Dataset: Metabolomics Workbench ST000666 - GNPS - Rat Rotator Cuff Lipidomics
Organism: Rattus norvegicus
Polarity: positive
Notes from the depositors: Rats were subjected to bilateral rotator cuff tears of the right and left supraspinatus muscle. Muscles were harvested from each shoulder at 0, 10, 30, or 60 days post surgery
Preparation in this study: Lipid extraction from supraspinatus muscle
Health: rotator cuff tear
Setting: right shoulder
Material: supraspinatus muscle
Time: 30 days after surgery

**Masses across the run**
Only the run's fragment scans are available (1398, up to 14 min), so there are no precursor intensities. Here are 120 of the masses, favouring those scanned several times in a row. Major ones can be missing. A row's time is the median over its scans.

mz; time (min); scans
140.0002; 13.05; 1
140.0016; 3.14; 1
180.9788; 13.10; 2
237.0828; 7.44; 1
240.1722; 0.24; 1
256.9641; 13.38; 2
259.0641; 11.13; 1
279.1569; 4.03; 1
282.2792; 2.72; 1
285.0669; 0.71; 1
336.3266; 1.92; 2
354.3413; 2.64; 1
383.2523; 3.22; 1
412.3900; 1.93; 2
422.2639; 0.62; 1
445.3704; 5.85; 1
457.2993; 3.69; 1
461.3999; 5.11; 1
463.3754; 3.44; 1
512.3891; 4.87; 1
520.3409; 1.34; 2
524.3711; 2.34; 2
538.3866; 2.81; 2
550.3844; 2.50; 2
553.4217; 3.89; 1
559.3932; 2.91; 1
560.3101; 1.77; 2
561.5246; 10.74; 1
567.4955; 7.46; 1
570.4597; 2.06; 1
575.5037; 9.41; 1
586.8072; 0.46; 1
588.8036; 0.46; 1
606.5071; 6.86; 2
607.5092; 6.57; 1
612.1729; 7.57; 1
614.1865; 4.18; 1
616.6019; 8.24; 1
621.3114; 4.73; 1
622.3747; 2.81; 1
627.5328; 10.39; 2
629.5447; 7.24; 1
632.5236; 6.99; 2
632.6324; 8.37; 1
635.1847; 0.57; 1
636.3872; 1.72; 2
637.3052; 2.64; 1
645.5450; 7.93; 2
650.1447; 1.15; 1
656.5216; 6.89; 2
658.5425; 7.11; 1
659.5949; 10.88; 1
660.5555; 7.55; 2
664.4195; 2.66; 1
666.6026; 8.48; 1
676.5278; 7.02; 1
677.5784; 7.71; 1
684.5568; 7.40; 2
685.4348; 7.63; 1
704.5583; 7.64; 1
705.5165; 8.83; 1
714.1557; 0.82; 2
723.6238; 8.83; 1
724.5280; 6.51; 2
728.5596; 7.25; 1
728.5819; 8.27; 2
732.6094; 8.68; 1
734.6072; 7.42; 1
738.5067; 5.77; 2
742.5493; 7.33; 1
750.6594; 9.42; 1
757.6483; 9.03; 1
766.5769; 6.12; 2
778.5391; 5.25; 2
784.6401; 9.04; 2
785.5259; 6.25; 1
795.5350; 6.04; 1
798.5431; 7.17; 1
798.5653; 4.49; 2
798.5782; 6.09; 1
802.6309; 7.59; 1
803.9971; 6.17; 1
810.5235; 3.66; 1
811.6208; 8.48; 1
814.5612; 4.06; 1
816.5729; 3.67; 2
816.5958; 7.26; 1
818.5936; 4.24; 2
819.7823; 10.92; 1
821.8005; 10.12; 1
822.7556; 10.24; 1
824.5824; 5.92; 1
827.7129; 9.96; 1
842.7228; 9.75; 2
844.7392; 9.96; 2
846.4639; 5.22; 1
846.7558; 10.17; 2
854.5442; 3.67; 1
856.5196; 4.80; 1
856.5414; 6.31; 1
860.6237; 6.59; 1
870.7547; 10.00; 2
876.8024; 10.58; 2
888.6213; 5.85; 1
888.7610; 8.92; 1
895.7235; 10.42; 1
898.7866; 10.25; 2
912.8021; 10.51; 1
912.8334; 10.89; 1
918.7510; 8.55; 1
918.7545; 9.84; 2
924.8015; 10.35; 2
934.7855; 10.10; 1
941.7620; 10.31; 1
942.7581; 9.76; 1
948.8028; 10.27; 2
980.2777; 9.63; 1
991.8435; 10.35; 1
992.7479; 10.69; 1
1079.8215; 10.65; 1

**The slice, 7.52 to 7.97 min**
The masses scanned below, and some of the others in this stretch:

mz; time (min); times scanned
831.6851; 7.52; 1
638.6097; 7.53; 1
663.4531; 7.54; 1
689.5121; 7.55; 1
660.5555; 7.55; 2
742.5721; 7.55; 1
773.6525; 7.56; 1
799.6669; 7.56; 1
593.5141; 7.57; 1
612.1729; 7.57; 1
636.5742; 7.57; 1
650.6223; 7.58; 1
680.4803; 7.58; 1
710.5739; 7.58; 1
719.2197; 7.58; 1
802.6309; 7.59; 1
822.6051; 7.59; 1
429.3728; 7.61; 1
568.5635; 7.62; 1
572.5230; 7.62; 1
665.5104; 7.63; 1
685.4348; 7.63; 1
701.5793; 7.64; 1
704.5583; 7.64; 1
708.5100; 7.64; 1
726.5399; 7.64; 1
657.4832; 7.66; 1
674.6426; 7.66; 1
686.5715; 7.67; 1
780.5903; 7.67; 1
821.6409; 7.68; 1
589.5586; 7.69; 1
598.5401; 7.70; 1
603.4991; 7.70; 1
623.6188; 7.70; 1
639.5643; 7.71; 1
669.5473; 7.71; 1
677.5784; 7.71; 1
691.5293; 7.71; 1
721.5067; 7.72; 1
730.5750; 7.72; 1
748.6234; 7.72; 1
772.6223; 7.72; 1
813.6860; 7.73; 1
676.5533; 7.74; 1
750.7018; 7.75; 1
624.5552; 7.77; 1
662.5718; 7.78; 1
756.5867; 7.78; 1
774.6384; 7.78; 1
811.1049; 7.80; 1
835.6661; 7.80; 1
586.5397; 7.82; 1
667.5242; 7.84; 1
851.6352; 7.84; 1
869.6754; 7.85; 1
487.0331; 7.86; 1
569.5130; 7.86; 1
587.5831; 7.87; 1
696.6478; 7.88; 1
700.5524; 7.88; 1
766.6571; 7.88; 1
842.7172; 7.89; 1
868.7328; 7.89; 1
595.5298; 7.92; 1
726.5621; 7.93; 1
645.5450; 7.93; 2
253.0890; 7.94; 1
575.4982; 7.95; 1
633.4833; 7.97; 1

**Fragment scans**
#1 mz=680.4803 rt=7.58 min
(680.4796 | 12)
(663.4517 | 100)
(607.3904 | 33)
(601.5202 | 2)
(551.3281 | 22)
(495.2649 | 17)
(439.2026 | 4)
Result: [M+NH4]+ of C42H63O4P, probably Tris(2,4-di-tert-butylphenyl)phosphate, CC(C)(C)c1ccc(OP(=O)(Oc2ccc(C(C)(C)C)cc2C(C)(C)C)Oc2ccc(C(C)(C)C)cc2C(C)(C)C)c(C(C)(C)C)c1. Likely class: Organic phosphoric acids and derivatives.
Candidates for C42H63O4P [M+NH4]+, with the chance of each:
  0.73 Tris(2,4-di-tert-butylphenyl)phosphate, CC(C)(C)c1ccc(OP(=O)(Oc2ccc(C(C)(C)C)cc2C(C)(C)C)Oc2ccc(C(C)(C)C)cc2C(C)(C)C)c(C(C)(C)C)c1
  0.04 tris(3,5-ditert-butylphenyl) phosphate, CC(C)(C)c1cc(OP(=O)(Oc2cc(C(C)(C)C)cc(C(C)(C)C)c2)Oc2cc(C(C)(C)C)cc(C(C)(C)C)c2)cc(C(C)(C)C)c1
  0.23 not listed
Fragment ions:
  495.2649 = C30H40O4P+ (loss of C12H27N)
  551.3281 = C34H48O4P+ (loss of C8H19N)
  607.3904 = C38H56O4P+ (loss of C4H11N)
  663.4517 = C42H64O4P+ (loss of NH3)
  680.4796 = C42H67NO4P+ (precursor)

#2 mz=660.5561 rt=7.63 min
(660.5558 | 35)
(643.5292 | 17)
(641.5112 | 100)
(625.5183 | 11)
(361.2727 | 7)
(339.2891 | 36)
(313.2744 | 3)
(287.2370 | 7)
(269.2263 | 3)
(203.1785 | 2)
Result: diacylglycerol; DG 18:1_20:4; C41H70O5; [M+NH4]+.
Fragment ions:
  287.2370 = C20H31O+
  339.2891 = C21H39O3+
  361.2727 = C23H37O3+
  625.5183 = C41H69O4+ (loss of H2O + NH3)
  643.5292 = C41H71O5+ (loss of NH3)
  660.5558 = C41H74NO5+ (precursor)

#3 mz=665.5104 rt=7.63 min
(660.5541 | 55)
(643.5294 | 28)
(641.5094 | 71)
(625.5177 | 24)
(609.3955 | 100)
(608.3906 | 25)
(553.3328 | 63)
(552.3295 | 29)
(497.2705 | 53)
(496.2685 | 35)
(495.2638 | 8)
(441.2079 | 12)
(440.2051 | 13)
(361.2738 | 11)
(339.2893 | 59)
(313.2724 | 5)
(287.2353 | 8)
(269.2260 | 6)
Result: Comes out with scan 2, and together they fit one molecule, C41H70O5, as [M+NH4]+ there and [M+Na]+ here. The ion is then C41H70NaO5+.

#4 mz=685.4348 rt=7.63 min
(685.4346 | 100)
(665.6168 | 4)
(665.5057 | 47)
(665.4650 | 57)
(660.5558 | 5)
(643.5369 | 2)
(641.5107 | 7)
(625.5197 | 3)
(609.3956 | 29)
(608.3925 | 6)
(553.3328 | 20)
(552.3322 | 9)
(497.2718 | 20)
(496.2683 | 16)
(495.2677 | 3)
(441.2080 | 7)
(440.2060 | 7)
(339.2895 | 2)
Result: Elutes with scan 1, and the two masses fit one molecule, C42H63O4P, as [M+NH4]+ there and [M+Na]+ here. The ion is then C42H63NaO4P+.

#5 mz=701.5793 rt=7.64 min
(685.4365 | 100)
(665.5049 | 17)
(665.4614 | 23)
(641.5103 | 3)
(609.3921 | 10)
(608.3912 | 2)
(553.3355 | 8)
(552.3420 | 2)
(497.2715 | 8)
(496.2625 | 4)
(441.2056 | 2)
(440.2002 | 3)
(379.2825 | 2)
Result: Tentative composition C43H77N2O5+. This ion alone may not settle the call. Much of the strong signal is not assigned to this ion.

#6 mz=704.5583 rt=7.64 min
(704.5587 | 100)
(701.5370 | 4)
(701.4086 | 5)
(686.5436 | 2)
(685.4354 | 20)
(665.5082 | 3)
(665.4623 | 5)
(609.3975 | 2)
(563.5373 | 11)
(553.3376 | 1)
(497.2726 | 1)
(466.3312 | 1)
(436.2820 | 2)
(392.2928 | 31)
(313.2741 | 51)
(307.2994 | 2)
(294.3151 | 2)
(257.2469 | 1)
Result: C39H79NO7P+; most likely C39H78NO7P as [M+H]+. No structure assigned. Likely class: Glycerophospholipids.
Fragment ions:
  313.2741 = C19H37O3+
  392.2928 = C20H43NO4P+
  436.2820 = C21H43NO6P+
  563.5373 = C37H71O3+ (loss of C2H8NO4P)
  704.5587 = C39H79NO7P+ (precursor)

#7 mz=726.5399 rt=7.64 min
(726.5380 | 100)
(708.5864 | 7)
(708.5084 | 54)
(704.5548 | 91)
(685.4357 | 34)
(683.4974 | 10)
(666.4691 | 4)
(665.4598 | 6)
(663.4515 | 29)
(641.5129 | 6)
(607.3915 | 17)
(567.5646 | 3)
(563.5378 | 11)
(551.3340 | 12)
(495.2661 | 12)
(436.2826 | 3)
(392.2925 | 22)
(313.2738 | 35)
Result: Appears at about the same time as scan 6, and the two masses fit one molecule, C39H78NO7P, as [M+H]+ there and [M+Na]+ here. The ion is then C39H78NNaO7P+.

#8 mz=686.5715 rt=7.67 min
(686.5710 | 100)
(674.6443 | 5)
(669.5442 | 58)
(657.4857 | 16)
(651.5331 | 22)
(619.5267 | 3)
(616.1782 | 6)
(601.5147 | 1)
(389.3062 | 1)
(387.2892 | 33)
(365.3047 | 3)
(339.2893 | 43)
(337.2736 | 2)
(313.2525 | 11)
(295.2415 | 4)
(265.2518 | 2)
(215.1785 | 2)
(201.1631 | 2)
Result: Lipid: DG 18:1_22:5 (C43H72O5, [M+NH4]+).
Fragment ions:
  295.2415 = C22H31+
  313.2525 = C22H33O+
  339.2893 = C21H39O3+
  365.3047 = C23H41O3+
  387.2892 = C25H39O3+
  651.5331 = C43H71O4+ (loss of H2O + NH3)
  669.5442 = C43H73O5+ (loss of NH3)
  686.5710 = C43H76NO5+ (precursor)

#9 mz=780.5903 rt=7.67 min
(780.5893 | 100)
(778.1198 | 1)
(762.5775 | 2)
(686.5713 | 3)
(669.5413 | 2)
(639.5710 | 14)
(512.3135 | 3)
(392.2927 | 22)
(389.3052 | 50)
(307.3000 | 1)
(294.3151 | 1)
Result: Tentatively the lipid PE O-40:5 (C45H82NO7P, [M+H]+).
Fragment ions:
  389.3052 = C25H41O3+
  392.2927 = C20H43NO4P+
  512.3135 = C27H47NO6P+
  639.5710 = C43H75O3+ (loss of C2H8NO4P)
  762.5775 = C45H81NO6P+ (loss of H2O)
  780.5893 = C45H83NO7P+ (precursor)

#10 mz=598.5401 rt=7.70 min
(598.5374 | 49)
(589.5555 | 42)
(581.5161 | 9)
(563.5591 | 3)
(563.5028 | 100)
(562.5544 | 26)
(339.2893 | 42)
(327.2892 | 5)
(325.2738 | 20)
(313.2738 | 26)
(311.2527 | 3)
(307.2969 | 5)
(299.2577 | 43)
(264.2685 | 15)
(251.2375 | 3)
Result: Lipid: DG 33:1 (C36H68O5, [M+NH4]+). Only the total of carbons and double bonds is known.
Fragment ions:
  264.2685 = C18H34N+
  299.2577 = C18H35O3+
  313.2738 = C19H37O3+
  325.2738 = C20H37O3+
  327.2892 = C20H39O3+
  339.2893 = C21H39O3+
  563.5028 = C36H67O4+ (loss of H2O + NH3)
  581.5161 = C36H69O5+ (loss of NH3)
  598.5374 = C36H72NO5+ (precursor)

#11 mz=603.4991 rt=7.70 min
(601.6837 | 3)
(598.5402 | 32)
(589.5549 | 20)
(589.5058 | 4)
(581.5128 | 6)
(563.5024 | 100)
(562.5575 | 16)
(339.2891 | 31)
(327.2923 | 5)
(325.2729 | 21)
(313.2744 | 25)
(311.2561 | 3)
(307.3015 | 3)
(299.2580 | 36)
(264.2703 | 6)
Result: Tentative composition C36H68NaO5+.
Fragment ions:
  299.2580 = C18H35O3+
  313.2744 = C19H37O3+

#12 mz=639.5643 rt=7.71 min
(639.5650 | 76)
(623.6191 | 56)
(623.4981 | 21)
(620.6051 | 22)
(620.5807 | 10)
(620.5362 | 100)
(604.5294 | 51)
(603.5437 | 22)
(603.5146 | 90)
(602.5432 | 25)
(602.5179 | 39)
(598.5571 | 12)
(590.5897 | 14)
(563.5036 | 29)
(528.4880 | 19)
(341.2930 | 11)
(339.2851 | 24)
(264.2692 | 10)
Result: Tentative composition C38H75N2O5+. This ion alone may not settle the call. Much of the strong signal is not assigned to this ion.

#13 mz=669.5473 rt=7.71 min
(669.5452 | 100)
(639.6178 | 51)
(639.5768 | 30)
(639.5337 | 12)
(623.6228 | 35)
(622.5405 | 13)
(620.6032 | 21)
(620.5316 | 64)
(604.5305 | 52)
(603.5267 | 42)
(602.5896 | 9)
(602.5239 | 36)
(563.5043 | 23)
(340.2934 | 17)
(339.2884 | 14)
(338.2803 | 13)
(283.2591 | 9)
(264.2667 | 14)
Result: Elutes with scan 8, and together they fit one molecule, C43H72O5, as [M+NH4]+ there and [M+H]+ here. The ion is then C43H73O5+.

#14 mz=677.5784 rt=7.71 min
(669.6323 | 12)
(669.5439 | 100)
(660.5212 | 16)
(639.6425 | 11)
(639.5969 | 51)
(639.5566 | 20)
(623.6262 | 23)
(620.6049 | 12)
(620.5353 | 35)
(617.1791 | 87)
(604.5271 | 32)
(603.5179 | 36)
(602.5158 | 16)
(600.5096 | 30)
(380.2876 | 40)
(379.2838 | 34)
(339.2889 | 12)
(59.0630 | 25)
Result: Reads as inorganic or metal-containing ion.

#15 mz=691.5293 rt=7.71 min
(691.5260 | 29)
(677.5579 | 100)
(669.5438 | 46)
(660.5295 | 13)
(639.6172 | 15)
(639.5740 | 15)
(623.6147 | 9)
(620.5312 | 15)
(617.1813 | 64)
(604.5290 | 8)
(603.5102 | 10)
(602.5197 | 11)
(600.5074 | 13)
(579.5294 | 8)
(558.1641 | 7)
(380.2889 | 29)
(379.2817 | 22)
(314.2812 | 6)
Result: Comes out with scan 8, and the two masses fit one molecule, C43H72O5, as [M+NH4]+ there and [M+Na]+ here. The ion is then C43H72NaO5+.

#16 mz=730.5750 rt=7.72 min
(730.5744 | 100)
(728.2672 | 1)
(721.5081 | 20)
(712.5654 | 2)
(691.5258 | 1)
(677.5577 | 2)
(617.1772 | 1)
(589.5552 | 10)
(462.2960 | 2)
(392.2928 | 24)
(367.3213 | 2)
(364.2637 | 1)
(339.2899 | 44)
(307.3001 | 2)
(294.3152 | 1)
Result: Tentatively the lipid PE O-36:2 (C41H80NO7P, [M+H]+).
Fragment ions:
  339.2899 = C21H39O3+
  367.3213 = C23H43O3+
  392.2928 = C20H43NO4P+
  462.2960 = C23H45NO6P+
  589.5552 = C39H73O3+ (loss of C2H8NO4P)
  730.5744 = C41H81NO7P+ (precursor)

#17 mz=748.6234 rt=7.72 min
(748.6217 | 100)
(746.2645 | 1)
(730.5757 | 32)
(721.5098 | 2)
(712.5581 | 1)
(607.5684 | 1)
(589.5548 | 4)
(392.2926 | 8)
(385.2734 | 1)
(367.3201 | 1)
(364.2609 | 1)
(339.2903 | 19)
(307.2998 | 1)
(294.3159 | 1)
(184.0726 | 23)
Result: Lipid: PC O-34:0 (C42H86NO7P, [M+H]+). Sum composition; the individual chains are not resolved.
Fragment ions:
  184.0726 = C5H15NO4P+
  339.2903 = C21H39O3+
  392.2926 = C20H43NO4P+
  589.5548 = C39H73O3+
  748.6217 = C42H87NO7P+ (precursor)

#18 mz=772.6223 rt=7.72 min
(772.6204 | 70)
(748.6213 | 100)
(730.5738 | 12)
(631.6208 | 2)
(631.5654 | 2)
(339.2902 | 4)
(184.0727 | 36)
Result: Tentative composition C44H87NO7P+.

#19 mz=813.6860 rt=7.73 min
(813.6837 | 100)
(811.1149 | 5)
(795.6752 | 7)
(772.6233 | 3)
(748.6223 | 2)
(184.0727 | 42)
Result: SM 42:2;O2, C47H93N2O6P, [M+H]+; sphingomyelin by its class-specific fragments.
Fragment ions:
  184.0727 = C5H15NO4P+
  795.6752 = C47H92N2O5P+ (loss of H2O)
  813.6837 = C47H94N2O6P+ (precursor)

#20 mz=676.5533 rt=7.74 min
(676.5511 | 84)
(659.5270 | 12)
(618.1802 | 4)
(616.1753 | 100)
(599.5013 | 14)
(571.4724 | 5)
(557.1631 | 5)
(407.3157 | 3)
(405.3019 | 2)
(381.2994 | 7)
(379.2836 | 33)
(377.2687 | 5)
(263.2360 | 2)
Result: The ion is C41H74NO6+.

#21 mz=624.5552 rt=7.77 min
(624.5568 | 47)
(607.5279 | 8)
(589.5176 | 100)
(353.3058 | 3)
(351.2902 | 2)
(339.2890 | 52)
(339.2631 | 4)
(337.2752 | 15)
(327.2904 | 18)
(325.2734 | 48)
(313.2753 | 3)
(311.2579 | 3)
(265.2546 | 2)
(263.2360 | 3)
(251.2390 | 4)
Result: Level 3: DG 35:2 | C38H70O5 | [M+NH4]+. Sum composition; the individual chains are not resolved.
Fragment ions:
  325.2734 = C20H37O3+
  327.2904 = C20H39O3+
  337.2752 = C21H37O3+
  339.2890 = C21H39O3+
  589.5176 = C38H69O4+ (loss of H2O + NH3)
  607.5279 = C38H71O5+ (loss of NH3)
  624.5568 = C38H74NO5+ (precursor)

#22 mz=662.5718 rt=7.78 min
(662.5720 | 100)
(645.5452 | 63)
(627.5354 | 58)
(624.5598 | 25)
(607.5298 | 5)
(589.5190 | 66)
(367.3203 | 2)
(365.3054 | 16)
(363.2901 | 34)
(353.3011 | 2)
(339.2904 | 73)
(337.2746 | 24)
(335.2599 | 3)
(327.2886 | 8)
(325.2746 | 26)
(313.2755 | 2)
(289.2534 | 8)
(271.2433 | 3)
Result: The ion is C41H76NO5+. Likely class: Glycerolipids.
Fragment ions:
  271.2433 = C20H31+
  289.2534 = C20H33O+
  325.2746 = C20H37O3+
  327.2886 = C20H39O3+
  335.2599 = C21H35O3+
  337.2746 = C21H37O3+
  339.2904 = C21H39O3+
  363.2901 = C23H39O3+
  365.3054 = C23H41O3+
  589.5190 = C38H69O4+ (loss of C3H7NO)
  607.5298 = C38H71O5+ (loss of C3H5N)
  624.5598 = C38H74NO5+ (loss of C3H2)
  627.5354 = C41H71O4+ (loss of H2O + NH3)
  645.5452 = C41H73O5+ (loss of NH3)
  662.5720 = C41H76NO5+ (precursor)

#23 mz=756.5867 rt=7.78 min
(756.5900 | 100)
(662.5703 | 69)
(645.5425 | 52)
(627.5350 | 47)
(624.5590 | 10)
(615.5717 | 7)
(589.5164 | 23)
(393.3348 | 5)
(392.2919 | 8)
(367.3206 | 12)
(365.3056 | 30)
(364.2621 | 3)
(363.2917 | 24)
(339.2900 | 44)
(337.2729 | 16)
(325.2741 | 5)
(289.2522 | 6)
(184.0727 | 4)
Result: Tentative composition C43H83NO7P+. This scan alone may not settle the call.
Fragment ions:
  184.0727 = C5H15NO4P+
  289.2522 = C20H33O+
  325.2741 = C20H37O3+
  337.2729 = C21H37O3+
  339.2900 = C21H39O3+
  365.3056 = C23H41O3+
  367.3206 = C23H43O3+
  392.2919 = C20H43NO4P+
  393.3348 = C25H45O3+
  615.5717 = C41H75O3+ (loss of C2H8NO4P)
  627.5350 = C41H71O4+
  756.5900 = C43H83NO7P+ (precursor)

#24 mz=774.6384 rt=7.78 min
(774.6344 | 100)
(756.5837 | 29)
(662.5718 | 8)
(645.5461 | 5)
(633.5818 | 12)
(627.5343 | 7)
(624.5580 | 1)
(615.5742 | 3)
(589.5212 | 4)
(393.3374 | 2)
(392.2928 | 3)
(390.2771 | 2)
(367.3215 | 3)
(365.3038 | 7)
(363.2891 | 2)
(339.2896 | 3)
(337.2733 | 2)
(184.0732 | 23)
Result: Lipid: PC O-36:1 (C44H88NO7P, [M+H]+). Sum composition; the individual chains are not resolved.
Fragment ions:
  184.0732 = C5H15NO4P+
  337.2733 = C21H37O3+
  339.2896 = C21H39O3+
  363.2891 = C23H39O3+
  365.3038 = C23H41O3+
  367.3215 = C23H43O3+
  390.2771 = C20H41NO4P+
  392.2928 = C20H43NO4P+
  393.3374 = C25H45O3+
  615.5742 = C41H75O3+
  627.5343 = C41H71O4+
  633.5818 = C41H77O4+
  774.6344 = C44H89NO7P+ (precursor)

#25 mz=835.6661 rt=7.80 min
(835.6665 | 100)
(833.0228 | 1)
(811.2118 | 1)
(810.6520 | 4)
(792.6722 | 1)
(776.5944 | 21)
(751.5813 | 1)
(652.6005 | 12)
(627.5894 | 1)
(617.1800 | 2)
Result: Comes out with scan 19, and the two masses fit one molecule, C47H93N2O6P, as [M+H]+ there and [M+Na]+ here. Lipid SM 42:2;O2 (C47H93N2O6P, [M+Na]+); chains and positions are not fixed.
Fragment ions:
  776.5944 = C44H84NNaO6P+ (loss of C3H9N)
  835.6665 = C47H93N2NaO6P+ (precursor)

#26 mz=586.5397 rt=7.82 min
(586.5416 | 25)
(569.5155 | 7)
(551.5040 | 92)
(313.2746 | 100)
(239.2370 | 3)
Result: [M+NH4]+ of DG 16:0_16:0, C35H68O5 (rule-based lipid annotation).
Fragment ions:
  313.2746 = C19H37O3+
  551.5040 = C35H67O4+ (loss of H2O + NH3)
  569.5155 = C35H69O5+ (loss of NH3)
  586.5416 = C35H72NO5+ (precursor)

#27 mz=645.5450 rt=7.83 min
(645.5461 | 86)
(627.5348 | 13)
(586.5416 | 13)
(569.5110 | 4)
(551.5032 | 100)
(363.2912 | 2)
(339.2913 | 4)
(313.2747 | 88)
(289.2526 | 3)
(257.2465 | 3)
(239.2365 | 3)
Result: The ion is C41H73O5+. Likely class: Glycerolipids.
Fragment ions:
  313.2747 = C19H37O3+
  339.2913 = C21H39O3+
  551.5032 = C35H67O4+ (loss of C6H6O)
  627.5348 = C41H71O4+ (loss of H2O)
  645.5461 = C41H73O5+ (precursor)

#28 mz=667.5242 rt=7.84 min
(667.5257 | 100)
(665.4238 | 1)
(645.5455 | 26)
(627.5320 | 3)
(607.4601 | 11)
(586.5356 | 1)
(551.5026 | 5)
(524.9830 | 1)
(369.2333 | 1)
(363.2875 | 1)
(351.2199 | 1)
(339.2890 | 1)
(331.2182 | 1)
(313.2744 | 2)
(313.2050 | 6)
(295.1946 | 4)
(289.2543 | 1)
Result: The ion is C41H72NaO5+. This ion alone may not settle the call.

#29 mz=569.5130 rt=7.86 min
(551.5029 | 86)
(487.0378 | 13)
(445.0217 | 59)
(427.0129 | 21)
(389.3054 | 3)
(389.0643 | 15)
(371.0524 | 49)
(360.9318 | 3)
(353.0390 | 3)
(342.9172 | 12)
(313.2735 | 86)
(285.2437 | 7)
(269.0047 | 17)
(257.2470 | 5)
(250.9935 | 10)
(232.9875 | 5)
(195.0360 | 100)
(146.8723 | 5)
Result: Appears at about the same time as scan 26, and the two masses fit one molecule, C35H68O5, as [M+NH4]+ there and [M+H]+ here. So this ion is probably C35H69O5+.

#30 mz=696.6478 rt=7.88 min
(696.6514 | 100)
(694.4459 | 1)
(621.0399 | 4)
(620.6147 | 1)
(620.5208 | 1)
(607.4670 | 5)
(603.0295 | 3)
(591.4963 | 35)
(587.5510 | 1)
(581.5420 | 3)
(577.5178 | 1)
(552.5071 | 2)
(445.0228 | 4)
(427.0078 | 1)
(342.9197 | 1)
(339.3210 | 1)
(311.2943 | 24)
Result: Reads as inorganic or metal-containing ion. This scan alone may not settle the call.

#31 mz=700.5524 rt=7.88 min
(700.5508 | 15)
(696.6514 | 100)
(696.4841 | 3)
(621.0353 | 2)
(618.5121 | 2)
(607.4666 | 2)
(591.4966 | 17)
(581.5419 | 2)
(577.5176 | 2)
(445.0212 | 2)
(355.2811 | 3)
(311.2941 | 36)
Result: Tentative composition C43H74NO6+. This scan alone may not settle the call. Much of the strong signal is not assigned to this ion.

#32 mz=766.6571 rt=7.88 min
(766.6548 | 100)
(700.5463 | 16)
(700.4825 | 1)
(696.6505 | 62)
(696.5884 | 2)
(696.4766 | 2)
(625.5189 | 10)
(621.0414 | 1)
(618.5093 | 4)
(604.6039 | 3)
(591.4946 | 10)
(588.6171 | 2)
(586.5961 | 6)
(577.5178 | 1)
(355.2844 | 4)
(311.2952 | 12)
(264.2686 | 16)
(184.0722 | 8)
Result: Likely the lipid HexCer 40:1;O2 (C46H89NO8, [M+H-H2O]+).
Fragment ions:
  264.2686 = C18H34N+
  311.2952 = C20H39O2+
  355.2844 = C21H39O4+
  586.5961 = C40H76NO+ (loss of C6H12O6)
  604.6039 = C40H78NO2+ (loss of C6H10O5)
  696.6505 = C43H86NO5+ (loss of C3H2O2)
  766.6548 = C46H88NO7+ (precursor)

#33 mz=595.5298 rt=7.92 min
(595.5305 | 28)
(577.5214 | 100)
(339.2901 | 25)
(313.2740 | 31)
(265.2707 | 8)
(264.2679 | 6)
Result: Tentative composition C37H71O5+.
Fragment ions:
  313.2740 = C19H37O3+
  339.2901 = C21H39O3+
  577.5214 = C37H69O4+ (loss of H2O)
  595.5305 = C37H71O5+ (precursor)

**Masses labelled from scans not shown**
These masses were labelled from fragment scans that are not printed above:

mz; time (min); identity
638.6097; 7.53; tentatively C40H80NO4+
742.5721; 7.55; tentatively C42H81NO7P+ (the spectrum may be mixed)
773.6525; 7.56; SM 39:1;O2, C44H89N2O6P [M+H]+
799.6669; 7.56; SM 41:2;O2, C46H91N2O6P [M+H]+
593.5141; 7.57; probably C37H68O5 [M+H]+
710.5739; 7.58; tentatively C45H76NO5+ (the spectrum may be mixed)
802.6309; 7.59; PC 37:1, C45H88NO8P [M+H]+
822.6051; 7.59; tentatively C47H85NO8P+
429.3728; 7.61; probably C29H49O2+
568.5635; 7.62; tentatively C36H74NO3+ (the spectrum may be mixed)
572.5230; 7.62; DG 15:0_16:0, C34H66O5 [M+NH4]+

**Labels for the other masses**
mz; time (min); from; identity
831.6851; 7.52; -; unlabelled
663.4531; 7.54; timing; probably [M+H]+ of the molecule that gives 680.4803 (likely Tris(2,4-di-tert-butylphenyl)phosphate), usually a lab contaminant
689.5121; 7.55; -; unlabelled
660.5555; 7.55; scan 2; DG 18:1_20:4, C41H70O5 [M+NH4]+
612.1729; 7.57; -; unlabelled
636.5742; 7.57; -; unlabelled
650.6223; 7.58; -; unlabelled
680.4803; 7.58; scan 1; likely Tris(2,4-di-tert-butylphenyl)phosphate, C42H63O4P [M+NH4]+, usually a lab contaminant
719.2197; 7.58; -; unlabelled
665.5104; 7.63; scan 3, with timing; probably [M+Na]+ of the molecule that gives 660.5555 (DG 18:1_20:4)
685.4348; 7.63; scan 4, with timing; probably [M+Na]+ of the molecule that gives 680.4803 (likely Tris(2,4-di-tert-butylphenyl)phosphate), usually a lab contaminant
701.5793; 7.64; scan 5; tentatively C43H77N2O5+ (the spectrum may be mixed)
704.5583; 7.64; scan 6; probably C39H78NO7P [M+H]+
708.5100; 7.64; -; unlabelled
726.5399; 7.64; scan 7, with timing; probably [M+Na]+ of the molecule that gives 704.5583 (C39H78NO7P)
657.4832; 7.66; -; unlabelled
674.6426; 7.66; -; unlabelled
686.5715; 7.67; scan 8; DG 18:1_22:5, C43H72O5 [M+NH4]+
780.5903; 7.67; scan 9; tentatively PE O-40:5, C45H82NO7P [M+H]+
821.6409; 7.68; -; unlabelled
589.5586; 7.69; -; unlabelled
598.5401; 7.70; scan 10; DG 33:1, C36H68O5 [M+NH4]+
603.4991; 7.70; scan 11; tentatively C36H68NaO5+
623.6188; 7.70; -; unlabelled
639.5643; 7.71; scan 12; tentatively C38H75N2O5+ (the spectrum may be mixed)
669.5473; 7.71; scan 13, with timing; probably [M+H]+ of the molecule that gives 686.5715 (DG 18:1_22:5)
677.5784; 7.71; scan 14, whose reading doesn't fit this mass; unlabelled
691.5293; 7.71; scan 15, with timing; probably [M+Na]+ of the molecule that gives 686.5715 (DG 18:1_22:5)
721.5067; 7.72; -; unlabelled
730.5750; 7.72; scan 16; tentatively PE O-36:2, C41H80NO7P [M+H]+
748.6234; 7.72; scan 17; PC O-34:0, C42H86NO7P [M+H]+
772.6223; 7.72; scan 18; tentatively C44H87NO7P+
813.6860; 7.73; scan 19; SM 42:2;O2, C47H93N2O6P [M+H]+
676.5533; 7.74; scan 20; probably C41H74NO6+
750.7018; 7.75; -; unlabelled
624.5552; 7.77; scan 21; DG 35:2, C38H70O5 [M+NH4]+
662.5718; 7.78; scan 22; C41H76NO5+
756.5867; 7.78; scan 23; tentatively C43H83NO7P+
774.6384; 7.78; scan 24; PC O-36:1, C44H88NO7P [M+H]+
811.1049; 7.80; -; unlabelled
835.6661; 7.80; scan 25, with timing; probably [M+Na]+ of the molecule that gives 813.6860 (SM 42:2;O2)
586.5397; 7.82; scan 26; DG 16:0_16:0, C35H68O5 [M+NH4]+
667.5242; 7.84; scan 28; probably C41H72NaO5+
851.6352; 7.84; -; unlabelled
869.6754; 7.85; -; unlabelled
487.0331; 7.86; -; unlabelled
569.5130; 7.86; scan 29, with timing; probably [M+H]+ of the molecule that gives 586.5397 (DG 16:0_16:0)
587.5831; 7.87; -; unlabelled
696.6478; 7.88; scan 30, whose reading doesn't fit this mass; unlabelled
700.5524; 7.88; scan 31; tentatively C43H74NO6+ (the spectrum may be mixed)
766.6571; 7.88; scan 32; likely HexCer 40:1;O2, C46H89NO8 [M+H-H2O]+
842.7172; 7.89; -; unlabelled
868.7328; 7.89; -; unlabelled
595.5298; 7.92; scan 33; tentatively C37H71O5+
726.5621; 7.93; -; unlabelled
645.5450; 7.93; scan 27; C41H73O5+
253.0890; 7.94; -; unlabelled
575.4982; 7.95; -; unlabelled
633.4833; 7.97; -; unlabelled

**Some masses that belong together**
- At 7.55 min, 2 masses probably come from one molecule, DG 18:1_20:4 (C41H70O5): 660.5555 [M+NH4]+ and 665.5104 [M+Na]+.
- At 7.58 min, 3 masses probably come from one molecule, likely Tris(2,4-di-tert-butylphenyl)phosphate (C42H63O4P), usually a lab contaminant: 680.4803 [M+NH4]+, 663.4531 [M+H]+ and 685.4348 [M+Na]+.
- At 7.64 min, 2 masses probably come from one molecule, C39H78NO7P: 704.5583 [M+H]+ and 726.5399 [M+Na]+.
- At 7.67 min, 3 masses probably come from one molecule, DG 18:1_22:5 (C43H72O5): 686.5715 [M+NH4]+, 669.5473 [M+H]+ and 691.5293 [M+Na]+.
- At 7.73 min, 2 masses probably come from one molecule, SM 42:2;O2 (C47H93N2O6P): 813.6860 [M+H]+ and 835.6661 [M+Na]+.
- At 7.82 min, 2 masses probably come from one molecule, DG 16:0_16:0 (C35H68O5): 586.5397 [M+NH4]+ and 569.5130 [M+H]+.